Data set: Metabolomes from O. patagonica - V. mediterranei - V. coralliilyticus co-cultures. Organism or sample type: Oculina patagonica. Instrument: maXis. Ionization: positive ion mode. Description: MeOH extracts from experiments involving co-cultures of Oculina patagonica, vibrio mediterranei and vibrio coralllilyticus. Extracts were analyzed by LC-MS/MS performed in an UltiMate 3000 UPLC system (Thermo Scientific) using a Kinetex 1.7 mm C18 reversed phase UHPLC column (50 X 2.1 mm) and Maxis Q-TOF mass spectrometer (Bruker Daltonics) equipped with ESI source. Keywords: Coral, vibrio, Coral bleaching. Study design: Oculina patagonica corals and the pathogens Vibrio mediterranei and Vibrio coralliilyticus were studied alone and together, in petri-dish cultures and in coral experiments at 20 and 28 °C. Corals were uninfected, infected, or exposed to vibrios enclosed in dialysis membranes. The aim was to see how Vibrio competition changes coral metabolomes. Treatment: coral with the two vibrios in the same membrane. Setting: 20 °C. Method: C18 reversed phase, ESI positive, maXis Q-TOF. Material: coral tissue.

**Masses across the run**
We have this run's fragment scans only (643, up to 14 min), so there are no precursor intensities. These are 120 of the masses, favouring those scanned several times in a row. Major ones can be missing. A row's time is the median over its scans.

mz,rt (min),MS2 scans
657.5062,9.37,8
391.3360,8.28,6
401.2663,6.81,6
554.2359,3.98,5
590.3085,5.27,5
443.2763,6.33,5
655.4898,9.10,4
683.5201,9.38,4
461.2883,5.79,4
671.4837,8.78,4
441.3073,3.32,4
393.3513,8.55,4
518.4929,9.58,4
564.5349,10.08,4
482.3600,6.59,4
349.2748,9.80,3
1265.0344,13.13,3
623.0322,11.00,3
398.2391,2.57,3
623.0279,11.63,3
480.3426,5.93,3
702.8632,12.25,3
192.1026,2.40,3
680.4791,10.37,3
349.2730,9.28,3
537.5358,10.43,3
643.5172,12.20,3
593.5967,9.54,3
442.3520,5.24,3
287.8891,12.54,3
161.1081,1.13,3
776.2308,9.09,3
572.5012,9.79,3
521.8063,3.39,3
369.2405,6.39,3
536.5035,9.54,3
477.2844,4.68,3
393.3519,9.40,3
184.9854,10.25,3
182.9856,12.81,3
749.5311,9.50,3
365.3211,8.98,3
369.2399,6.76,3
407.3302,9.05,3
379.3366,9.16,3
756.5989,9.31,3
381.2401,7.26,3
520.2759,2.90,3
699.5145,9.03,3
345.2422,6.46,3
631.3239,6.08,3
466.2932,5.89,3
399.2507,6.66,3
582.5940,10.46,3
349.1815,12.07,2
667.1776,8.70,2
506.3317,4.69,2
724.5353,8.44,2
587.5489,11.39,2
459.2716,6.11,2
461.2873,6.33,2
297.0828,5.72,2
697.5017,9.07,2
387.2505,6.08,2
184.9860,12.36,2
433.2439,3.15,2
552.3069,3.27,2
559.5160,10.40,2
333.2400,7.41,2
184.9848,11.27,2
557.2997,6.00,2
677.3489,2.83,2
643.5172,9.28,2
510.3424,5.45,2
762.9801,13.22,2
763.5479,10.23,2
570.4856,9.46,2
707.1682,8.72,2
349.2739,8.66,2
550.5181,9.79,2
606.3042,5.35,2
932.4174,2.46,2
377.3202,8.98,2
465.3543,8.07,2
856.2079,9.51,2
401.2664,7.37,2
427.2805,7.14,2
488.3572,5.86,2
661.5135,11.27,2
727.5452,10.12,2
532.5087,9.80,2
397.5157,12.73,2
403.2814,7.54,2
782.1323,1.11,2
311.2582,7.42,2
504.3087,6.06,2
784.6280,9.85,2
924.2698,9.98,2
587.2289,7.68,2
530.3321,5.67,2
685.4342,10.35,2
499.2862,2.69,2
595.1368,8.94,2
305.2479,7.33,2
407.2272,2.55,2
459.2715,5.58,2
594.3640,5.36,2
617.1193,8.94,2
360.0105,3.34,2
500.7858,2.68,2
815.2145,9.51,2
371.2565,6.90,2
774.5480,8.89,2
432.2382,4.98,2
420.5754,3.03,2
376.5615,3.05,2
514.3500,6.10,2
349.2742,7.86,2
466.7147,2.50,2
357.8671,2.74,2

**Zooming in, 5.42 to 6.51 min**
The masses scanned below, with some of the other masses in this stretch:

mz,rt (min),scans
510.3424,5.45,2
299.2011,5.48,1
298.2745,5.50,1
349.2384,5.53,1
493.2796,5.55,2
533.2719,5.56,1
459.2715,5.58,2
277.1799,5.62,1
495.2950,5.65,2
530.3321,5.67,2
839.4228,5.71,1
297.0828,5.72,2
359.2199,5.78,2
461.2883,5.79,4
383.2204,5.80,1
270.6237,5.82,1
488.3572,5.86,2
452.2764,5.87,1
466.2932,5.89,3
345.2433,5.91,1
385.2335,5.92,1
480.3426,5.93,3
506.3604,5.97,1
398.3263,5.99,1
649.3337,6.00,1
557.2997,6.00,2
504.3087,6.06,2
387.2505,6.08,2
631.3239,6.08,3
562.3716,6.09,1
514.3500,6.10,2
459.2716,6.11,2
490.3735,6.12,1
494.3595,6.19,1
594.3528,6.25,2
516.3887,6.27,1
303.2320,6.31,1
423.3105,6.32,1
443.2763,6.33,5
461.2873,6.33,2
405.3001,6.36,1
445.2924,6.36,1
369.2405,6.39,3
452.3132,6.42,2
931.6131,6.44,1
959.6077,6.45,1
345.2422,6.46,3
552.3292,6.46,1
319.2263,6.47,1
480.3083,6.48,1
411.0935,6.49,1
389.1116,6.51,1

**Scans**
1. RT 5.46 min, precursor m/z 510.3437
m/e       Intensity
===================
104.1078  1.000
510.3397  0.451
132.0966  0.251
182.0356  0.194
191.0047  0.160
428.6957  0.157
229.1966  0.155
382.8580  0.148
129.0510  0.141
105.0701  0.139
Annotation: Tentative composition C28H48NO7+. This scan alone may not settle the call. Confidence 0.76.
Fragment ions:
104.1078: C5H14NO+
105.0701: C8H9+
229.1966: C17H25+
510.3397: precursor

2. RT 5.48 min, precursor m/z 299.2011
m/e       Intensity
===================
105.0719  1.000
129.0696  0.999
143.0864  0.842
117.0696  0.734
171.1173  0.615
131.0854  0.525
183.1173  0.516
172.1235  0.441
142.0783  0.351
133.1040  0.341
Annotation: Composition C20H27O2+; not identified further. Confidence 0.98.
Fragment ions:
117.0696: C9H9+
129.0696: C10H9+
131.0854: C10H11+
143.0864: C11H11+
171.1173: C13H15+
183.1173: C14H15+

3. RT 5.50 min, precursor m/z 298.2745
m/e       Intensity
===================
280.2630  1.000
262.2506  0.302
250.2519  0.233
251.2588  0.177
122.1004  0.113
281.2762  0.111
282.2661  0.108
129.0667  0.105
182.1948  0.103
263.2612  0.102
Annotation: Composition C18H36NO2+; not identified further. Confidence 0.96.
Fragment ions:
250.2519: C17H32N+ (CH4O2 lost)
280.2630: C18H34NO+ (H2O lost)

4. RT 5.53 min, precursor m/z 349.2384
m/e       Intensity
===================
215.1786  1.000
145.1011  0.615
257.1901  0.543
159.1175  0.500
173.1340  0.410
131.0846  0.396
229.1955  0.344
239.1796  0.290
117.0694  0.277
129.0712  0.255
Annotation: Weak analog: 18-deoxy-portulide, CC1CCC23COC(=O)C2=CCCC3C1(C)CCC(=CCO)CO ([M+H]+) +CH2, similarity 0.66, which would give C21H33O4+. Candidate ion formulas, none certain: C21H33O4+, score 0.52. The first would be C21H32O4 as [M+H]+. Assuming C21H33O4+: fragment formulas: 257.1901 C18H25O+, 239.1796 C18H23+, 229.1955 C17H25+, 215.1786 C16H23+, 173.1340 C13H17+, 159.1175 C12H15+, 145.1011 C11H13+, 131.0846 C10H11+, 129.0712 C10H9+, 117.0694 C9H9+.

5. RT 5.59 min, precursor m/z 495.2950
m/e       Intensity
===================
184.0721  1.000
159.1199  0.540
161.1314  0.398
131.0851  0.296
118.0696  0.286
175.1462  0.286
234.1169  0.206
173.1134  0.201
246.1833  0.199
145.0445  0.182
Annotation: Unknown.

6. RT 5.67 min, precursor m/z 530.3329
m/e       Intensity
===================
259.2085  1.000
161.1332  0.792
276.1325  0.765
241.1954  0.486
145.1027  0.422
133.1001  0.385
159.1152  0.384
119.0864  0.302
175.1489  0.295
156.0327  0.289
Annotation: By mass alone: 161.1332 C12H17+, 119.0864 C9H11+.

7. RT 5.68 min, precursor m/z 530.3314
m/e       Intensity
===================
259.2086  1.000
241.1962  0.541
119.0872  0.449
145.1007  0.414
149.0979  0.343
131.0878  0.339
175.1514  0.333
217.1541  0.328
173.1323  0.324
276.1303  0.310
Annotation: Unknown.

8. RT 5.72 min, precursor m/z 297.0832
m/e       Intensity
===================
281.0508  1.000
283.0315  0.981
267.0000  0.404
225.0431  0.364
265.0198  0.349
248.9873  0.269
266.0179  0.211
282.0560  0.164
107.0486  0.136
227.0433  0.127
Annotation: Reads as siloxane background ion. Confidence 0.95.

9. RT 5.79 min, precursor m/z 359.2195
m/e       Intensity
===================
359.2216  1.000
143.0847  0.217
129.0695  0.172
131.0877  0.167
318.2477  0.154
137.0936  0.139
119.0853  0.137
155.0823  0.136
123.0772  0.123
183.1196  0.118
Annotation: Tentative composition C20H32NaO4+.

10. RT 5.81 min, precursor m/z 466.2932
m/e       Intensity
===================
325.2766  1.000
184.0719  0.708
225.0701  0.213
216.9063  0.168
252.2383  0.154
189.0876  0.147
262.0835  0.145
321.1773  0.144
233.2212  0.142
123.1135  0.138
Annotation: Tentative composition C22H45NO7P+. Confidence 0.57. Likely class: Glycerophospholipids.
Fragment ions:
184.0719: C5H15NO4P+
325.2766: C20H37O3+

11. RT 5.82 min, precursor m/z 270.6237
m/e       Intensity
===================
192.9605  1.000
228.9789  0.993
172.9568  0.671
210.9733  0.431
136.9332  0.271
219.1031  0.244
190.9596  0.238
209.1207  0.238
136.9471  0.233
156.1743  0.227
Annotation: No annotation.

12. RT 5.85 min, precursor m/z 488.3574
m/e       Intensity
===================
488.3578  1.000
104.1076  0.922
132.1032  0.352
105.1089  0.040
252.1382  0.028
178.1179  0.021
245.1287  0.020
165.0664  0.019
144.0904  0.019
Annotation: [M+H]+ of C26H49NO7; probably CCCCCCC=CCCCCCCCC(=O)OCC(O)COC(OCC[N+](C)(C)C)C(=O)[O-] or a near isomer. Confidence 0.74.
Fragment ions:
104.1076: C5H14NO+
132.1032: C6H14NO2+
488.3578: precursor

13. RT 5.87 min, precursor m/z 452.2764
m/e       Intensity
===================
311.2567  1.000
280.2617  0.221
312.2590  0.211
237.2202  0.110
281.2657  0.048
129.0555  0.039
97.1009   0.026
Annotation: lysophosphatidylethanolamine; LPE 16:1; C21H42NO7P; [M+H]+.
Fragment ions:
237.2202: C16H29O+
280.2617: C18H34NO+
311.2567: C19H35O3+

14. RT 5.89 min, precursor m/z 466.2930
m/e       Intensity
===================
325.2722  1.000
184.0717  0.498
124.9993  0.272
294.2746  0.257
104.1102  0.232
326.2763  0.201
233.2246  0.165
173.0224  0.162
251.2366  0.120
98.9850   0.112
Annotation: Composition C22H45NO7P+; not identified further. Confidence 0.98. Likely class: Glycerophospholipids.
Fragment ions:
98.9850: H4O4P+
124.9993: C2H6O4P+
233.2246: C17H29+
251.2366: C17H31O+
325.2722: C20H37O3+

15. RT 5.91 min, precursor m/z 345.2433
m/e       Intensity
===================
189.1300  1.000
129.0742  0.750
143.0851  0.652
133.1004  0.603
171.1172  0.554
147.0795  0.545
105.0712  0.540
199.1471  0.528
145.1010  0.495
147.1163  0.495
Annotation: Tentative composition C22H33O3+.

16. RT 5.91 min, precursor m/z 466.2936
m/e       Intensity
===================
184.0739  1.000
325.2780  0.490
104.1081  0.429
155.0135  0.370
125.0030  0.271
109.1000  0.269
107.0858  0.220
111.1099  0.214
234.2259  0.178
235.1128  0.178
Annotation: Tentative composition C22H45NO7P+. Confidence 0.57. Likely class: Glycerophospholipids.
Fragment ions:
104.1081: C5H14NO+
107.0858: C8H11+
109.1000: C8H13+
184.0739: C5H15NO4P+
235.1128: C17H15O+

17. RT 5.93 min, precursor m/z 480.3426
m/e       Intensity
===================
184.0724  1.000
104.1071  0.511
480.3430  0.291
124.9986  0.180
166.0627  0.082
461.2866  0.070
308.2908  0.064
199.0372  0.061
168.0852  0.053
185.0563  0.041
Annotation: Likely the lipid LPC O-16:1 (C24H50NO6P, [M+H]+). Confidence 0.81.
Fragment ions:
104.1071: C5H14NO+
166.0627: C5H13NO3P+
184.0724: C5H15NO4P+
185.0563: C5H14O5P+
199.0372: C5H12O6P+
480.3430: precursor

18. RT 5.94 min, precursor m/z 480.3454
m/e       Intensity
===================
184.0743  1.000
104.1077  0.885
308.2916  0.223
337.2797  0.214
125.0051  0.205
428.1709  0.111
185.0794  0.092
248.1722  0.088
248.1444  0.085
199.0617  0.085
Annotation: Likely the lipid LPC O-16:1 (C24H50NO6P, [M+H]+). Confidence 0.74.
Fragment ions:
104.1077: C5H14NO+

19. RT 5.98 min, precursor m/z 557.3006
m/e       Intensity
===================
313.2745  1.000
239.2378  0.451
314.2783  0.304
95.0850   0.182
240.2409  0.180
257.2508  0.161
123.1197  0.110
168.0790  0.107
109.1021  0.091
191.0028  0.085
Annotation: Tentatively the lipid SQMG 16:0 (C25H48O11S, [M+H]+). Confidence 0.63.
Fragment ions:
95.0850: C7H11+
109.1021: C8H13+
239.2378: C16H31O+
313.2745: C19H37O3+

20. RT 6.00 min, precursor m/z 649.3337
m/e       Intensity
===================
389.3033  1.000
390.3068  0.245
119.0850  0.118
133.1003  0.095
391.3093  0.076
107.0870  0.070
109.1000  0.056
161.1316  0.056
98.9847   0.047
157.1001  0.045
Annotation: Tentatively the lipid LPI 22:4 (C31H53O12P, [M+H]+). Confidence 0.64.
Fragment ions:
98.9847: H4O4P+
109.1000: C8H13+
119.0850: C9H11+
133.1003: C10H13+
157.1001: C12H13+
161.1316: C12H17+
389.3033: C25H41O3+

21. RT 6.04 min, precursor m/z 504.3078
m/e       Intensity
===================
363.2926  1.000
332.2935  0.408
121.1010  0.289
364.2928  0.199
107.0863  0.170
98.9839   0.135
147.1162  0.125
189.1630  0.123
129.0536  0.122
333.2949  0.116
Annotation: Composition C25H47NO7P+; not identified further. Confidence 1.00. Likely class: Glycerophospholipids.
Fragment ions:
98.9839: H4O4P+
107.0863: C8H11+
121.1010: C9H13+
129.0536: C6H9O3+
147.1162: C11H15+
189.1630: C14H21+
332.2935: C22H38NO+
363.2926: C23H39O3+

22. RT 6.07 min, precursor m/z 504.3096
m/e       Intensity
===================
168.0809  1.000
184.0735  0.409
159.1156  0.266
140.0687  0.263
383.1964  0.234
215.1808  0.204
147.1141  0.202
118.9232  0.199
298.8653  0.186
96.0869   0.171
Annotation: Tentative composition C25H47NO7P+. This scan alone may not settle the call.

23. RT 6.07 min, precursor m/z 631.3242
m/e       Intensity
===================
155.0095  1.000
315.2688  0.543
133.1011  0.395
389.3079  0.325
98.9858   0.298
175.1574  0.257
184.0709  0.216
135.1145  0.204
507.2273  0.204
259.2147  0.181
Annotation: By mass alone: 133.1011 C10H13+.

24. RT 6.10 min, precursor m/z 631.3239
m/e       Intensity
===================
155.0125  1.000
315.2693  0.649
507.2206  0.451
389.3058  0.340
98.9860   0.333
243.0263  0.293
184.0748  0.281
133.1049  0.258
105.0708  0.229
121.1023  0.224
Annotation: By mass alone: 121.1023 C9H13+, 105.0708 C8H9+.

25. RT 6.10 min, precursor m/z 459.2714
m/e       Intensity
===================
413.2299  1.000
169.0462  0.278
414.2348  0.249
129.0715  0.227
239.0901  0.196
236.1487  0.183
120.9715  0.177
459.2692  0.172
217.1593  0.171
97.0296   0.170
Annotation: Precursor loses C2H6O to 413.2299. By mass alone: 97.0296 C5H5O2+.

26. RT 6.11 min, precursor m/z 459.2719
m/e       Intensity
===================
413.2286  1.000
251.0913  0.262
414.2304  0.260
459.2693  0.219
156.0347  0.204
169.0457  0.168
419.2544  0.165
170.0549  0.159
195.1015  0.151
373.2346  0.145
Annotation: Precursor loses C2H6O to 413.2286. By mass alone: 170.0549 C6H8N3O3+.

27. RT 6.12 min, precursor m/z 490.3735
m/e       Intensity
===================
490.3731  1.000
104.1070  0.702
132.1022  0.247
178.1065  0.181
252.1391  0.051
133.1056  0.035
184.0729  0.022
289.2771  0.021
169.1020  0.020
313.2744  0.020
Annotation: Composition C26H52NO7+; not identified further. Confidence 1.00.
Fragment ions:
104.1070: C5H14NO+
132.1022: C6H14NO2+
178.1065: C7H16NO4+
490.3731: precursor
Structure candidates for C26H51NO7 [M+H]+, most likely first:
LDGCC 16:0, CCCCCCCCCCCCCCCC(=O)OCC(O)COC(OCC[N+](C)(C)C)C(=O)[O-], p=24%
something else, p=76%

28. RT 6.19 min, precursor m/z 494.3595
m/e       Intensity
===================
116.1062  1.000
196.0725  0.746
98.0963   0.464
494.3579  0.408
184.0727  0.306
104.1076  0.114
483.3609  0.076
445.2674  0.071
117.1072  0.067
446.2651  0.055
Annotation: Tentative composition C25H53NO6P+. Confidence 0.53. Likely class: Glycerophospholipids.
Fragment ions:
98.0963: C6H12N+
104.1076: C5H14NO+
116.1062: C6H14NO+
184.0727: C5H15NO4P+
196.0725: C6H15NO4P+
494.3579: precursor

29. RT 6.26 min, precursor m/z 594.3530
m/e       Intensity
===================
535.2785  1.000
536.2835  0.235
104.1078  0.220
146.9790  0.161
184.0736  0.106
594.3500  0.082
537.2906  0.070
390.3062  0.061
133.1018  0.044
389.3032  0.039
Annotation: Tentatively the lipid LPC 22:4 (C30H54NO7P, [M+Na]+). Confidence 0.51.
Fragment ions:
104.1078: C5H14NO+
133.1018: C10H13+
535.2785: C27H45NaO7P+ (C3H9N lost)
594.3500: precursor

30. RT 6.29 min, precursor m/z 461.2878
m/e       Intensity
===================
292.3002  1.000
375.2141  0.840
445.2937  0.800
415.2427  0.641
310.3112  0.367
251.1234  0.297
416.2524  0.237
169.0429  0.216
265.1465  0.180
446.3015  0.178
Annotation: Tentative composition C25H42NaO6+. This scan alone may not settle the call.

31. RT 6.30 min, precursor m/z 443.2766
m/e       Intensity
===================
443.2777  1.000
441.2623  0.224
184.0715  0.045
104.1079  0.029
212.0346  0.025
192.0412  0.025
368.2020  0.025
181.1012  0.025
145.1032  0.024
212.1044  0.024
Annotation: Tentative composition C25H40NaO5+. Another ion of the same compound would help confirm this.

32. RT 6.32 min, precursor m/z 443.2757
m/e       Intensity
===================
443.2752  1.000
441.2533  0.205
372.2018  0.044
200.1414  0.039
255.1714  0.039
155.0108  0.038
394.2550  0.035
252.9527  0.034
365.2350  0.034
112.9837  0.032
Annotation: Tentative composition C25H40NaO5+.

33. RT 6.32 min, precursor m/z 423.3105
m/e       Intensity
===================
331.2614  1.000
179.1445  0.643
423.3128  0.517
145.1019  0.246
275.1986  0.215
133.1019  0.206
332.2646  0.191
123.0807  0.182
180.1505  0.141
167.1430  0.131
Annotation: Tentative composition C25H43O5+. Confidence 0.63.
Fragment ions:
123.0807: C8H11O+
133.1019: C10H13+
145.1019: C11H13+
167.1430: C11H19O+
179.1445: C12H19O+
275.1986: C18H27O2+
331.2614: C22H35O2+ (C3H8O3 lost)
423.3128: precursor

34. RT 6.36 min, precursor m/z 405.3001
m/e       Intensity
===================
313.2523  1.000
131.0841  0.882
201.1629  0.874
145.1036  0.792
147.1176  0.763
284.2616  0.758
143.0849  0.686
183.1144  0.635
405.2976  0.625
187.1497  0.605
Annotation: Tentative composition C25H41O4+.

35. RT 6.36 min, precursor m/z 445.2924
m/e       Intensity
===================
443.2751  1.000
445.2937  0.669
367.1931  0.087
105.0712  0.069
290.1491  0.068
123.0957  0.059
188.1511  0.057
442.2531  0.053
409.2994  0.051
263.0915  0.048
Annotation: By mass alone: 105.0712 C8H9+.

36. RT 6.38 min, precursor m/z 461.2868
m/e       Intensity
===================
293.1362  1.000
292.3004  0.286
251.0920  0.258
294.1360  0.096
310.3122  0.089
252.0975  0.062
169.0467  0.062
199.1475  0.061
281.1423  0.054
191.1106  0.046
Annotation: Tentative composition C25H42NaO6+. Confidence 0.77.
Fragment ions:
169.0467: C6H10NaO4+
251.0920: C13H15O5+

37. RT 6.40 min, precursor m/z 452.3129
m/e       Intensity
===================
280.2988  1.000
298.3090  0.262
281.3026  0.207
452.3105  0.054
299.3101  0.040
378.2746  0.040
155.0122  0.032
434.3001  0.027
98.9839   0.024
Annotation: Composition C22H47NO6P+; not identified further. Confidence 0.99. Likely class: Glycerophospholipids.
Fragment ions:
280.2988: C19H38N+
298.3090: C19H40NO+
378.2746: C19H41NO4P+ (C3H6O2 lost)
452.3105: precursor

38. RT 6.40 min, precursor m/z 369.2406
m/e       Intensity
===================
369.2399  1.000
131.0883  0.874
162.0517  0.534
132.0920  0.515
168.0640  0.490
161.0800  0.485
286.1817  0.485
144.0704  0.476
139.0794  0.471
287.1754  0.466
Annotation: Unassigned.

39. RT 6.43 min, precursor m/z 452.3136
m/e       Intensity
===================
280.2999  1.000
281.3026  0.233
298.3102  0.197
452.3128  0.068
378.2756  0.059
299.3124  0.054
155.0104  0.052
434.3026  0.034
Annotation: Tentatively the lipid LPE O-17:1 (C22H46NO6P, [M+H]+). Confidence 0.63.
Fragment ions:
155.0104: C3H8O5P+
280.2999: C19H38N+
298.3102: C19H40NO+
378.2756: C19H41NO4P+ (C3H6O2 lost)
452.3128: precursor

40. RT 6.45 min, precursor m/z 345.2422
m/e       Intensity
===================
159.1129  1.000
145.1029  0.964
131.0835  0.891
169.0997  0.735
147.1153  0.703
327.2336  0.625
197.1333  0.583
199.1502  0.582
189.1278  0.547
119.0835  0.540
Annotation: Composition C22H33O3+; not identified further. This scan alone may not settle the call. Some main peaks are unassigned, so the spectrum may be mixed.

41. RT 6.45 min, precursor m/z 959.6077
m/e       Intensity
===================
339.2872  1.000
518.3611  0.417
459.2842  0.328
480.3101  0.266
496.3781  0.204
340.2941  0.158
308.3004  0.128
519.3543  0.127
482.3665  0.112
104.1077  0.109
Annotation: Likely the lipid LPE 18:1 (C23H46NO7P, [2M+H]+). Another ion of the same compound would help confirm this. Confidence 0.80.
Fragment ions:
104.1077: C5H14NO+
339.2872: C21H39O3+

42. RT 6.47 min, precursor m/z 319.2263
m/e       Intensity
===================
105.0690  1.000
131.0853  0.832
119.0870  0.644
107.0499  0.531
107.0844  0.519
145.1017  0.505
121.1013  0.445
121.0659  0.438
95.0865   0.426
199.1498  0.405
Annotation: Composition C20H31O3+; not identified further. Confidence 1.00.
Fragment ions:
95.0865: C7H11+
105.0690: C8H9+
107.0499: C7H7O+
107.0844: C8H11+
119.0870: C9H11+
121.0659: C8H9O+
121.1013: C9H13+
131.0853: C10H11+
145.1017: C11H13+
199.1498: C15H19+

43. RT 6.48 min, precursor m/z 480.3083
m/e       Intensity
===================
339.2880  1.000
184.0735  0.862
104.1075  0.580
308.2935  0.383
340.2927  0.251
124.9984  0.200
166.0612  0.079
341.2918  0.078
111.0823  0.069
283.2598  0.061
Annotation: Elutes with scan 41, and together they fit one molecule, C23H46NO7P, as [2M+H]+ there and [M+H]+ here. That would make the ion C23H47NO7P+.
Fragment ions:
104.1075: C5H14NO+
184.0735: C5H15NO4P+
308.2935: C20H38NO+
339.2880: C21H39O3+

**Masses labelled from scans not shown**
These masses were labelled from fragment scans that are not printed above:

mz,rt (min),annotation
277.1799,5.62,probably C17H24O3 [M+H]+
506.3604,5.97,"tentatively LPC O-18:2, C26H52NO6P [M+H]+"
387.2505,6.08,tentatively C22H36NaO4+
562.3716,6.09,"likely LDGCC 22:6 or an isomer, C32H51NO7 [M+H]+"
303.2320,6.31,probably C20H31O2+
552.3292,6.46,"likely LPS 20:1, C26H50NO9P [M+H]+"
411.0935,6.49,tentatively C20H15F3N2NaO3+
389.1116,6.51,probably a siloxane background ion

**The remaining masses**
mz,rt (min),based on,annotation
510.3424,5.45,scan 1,tentatively C28H48NO7+
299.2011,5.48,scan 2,C20H27O2+
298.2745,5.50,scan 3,C18H36NO2+
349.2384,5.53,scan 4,not assigned
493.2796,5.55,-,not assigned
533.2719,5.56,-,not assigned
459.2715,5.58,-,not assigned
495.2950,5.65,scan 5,not assigned
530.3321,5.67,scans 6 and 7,not assigned
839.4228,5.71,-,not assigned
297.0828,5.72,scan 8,probably a siloxane background ion
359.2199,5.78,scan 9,tentatively C20H32NaO4+
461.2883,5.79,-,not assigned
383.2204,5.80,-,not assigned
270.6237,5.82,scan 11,not assigned
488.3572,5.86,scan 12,"likely CCCCCCC=CCCCCCCCC(=O)OCC(O)COC(OCC[N+](C)(C)C)C(=O)[O-] or an isomer, C26H49NO7 [M+H]+"
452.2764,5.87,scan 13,"LPE 16:1, C21H42NO7P [M+H]+"
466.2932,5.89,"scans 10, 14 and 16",tentatively C22H45NO7P+
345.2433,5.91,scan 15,tentatively C22H33O3+
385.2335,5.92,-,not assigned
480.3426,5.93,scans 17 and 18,"likely LPC O-16:1, C24H50NO6P [M+H]+"
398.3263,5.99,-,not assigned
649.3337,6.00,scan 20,"tentatively LPI 22:4, C31H53O12P [M+H]+"
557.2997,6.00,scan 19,"tentatively SQMG 16:0, C25H48O11S [M+H]+"
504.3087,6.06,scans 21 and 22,C25H47NO7P+
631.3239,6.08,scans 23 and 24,not assigned
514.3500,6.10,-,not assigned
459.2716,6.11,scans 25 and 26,not assigned
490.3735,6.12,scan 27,C26H52NO7+
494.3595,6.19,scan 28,tentatively C25H53NO6P+
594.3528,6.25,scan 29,"tentatively LPC 22:4, C30H54NO7P [M+Na]+"
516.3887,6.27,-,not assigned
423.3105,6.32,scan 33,tentatively C25H43O5+
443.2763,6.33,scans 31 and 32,tentatively C25H40NaO5+
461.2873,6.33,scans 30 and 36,tentatively C25H42NaO6+
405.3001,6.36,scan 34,tentatively C25H41O4+
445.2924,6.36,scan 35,not assigned
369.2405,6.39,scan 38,not assigned
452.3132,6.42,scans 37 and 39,"tentatively LPE O-17:1, C22H46NO6P [M+H]+"
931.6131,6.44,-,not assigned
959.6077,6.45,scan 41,"likely LPE 18:1, C23H46NO7P [2M+H]+"
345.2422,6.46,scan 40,probably C22H33O3+ (the spectrum may be mixed)
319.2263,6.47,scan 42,C20H31O3+
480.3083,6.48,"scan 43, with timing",probably [M+H]+ of the molecule that gives 959.6077 (likely LPE 18:1)

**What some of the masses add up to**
- At 6.45 min, 2 masses probably come from one molecule, likely LPE 18:1 (C23H46NO7P): 959.6077 [2M+H]+ and 480.3083 [M+H]+.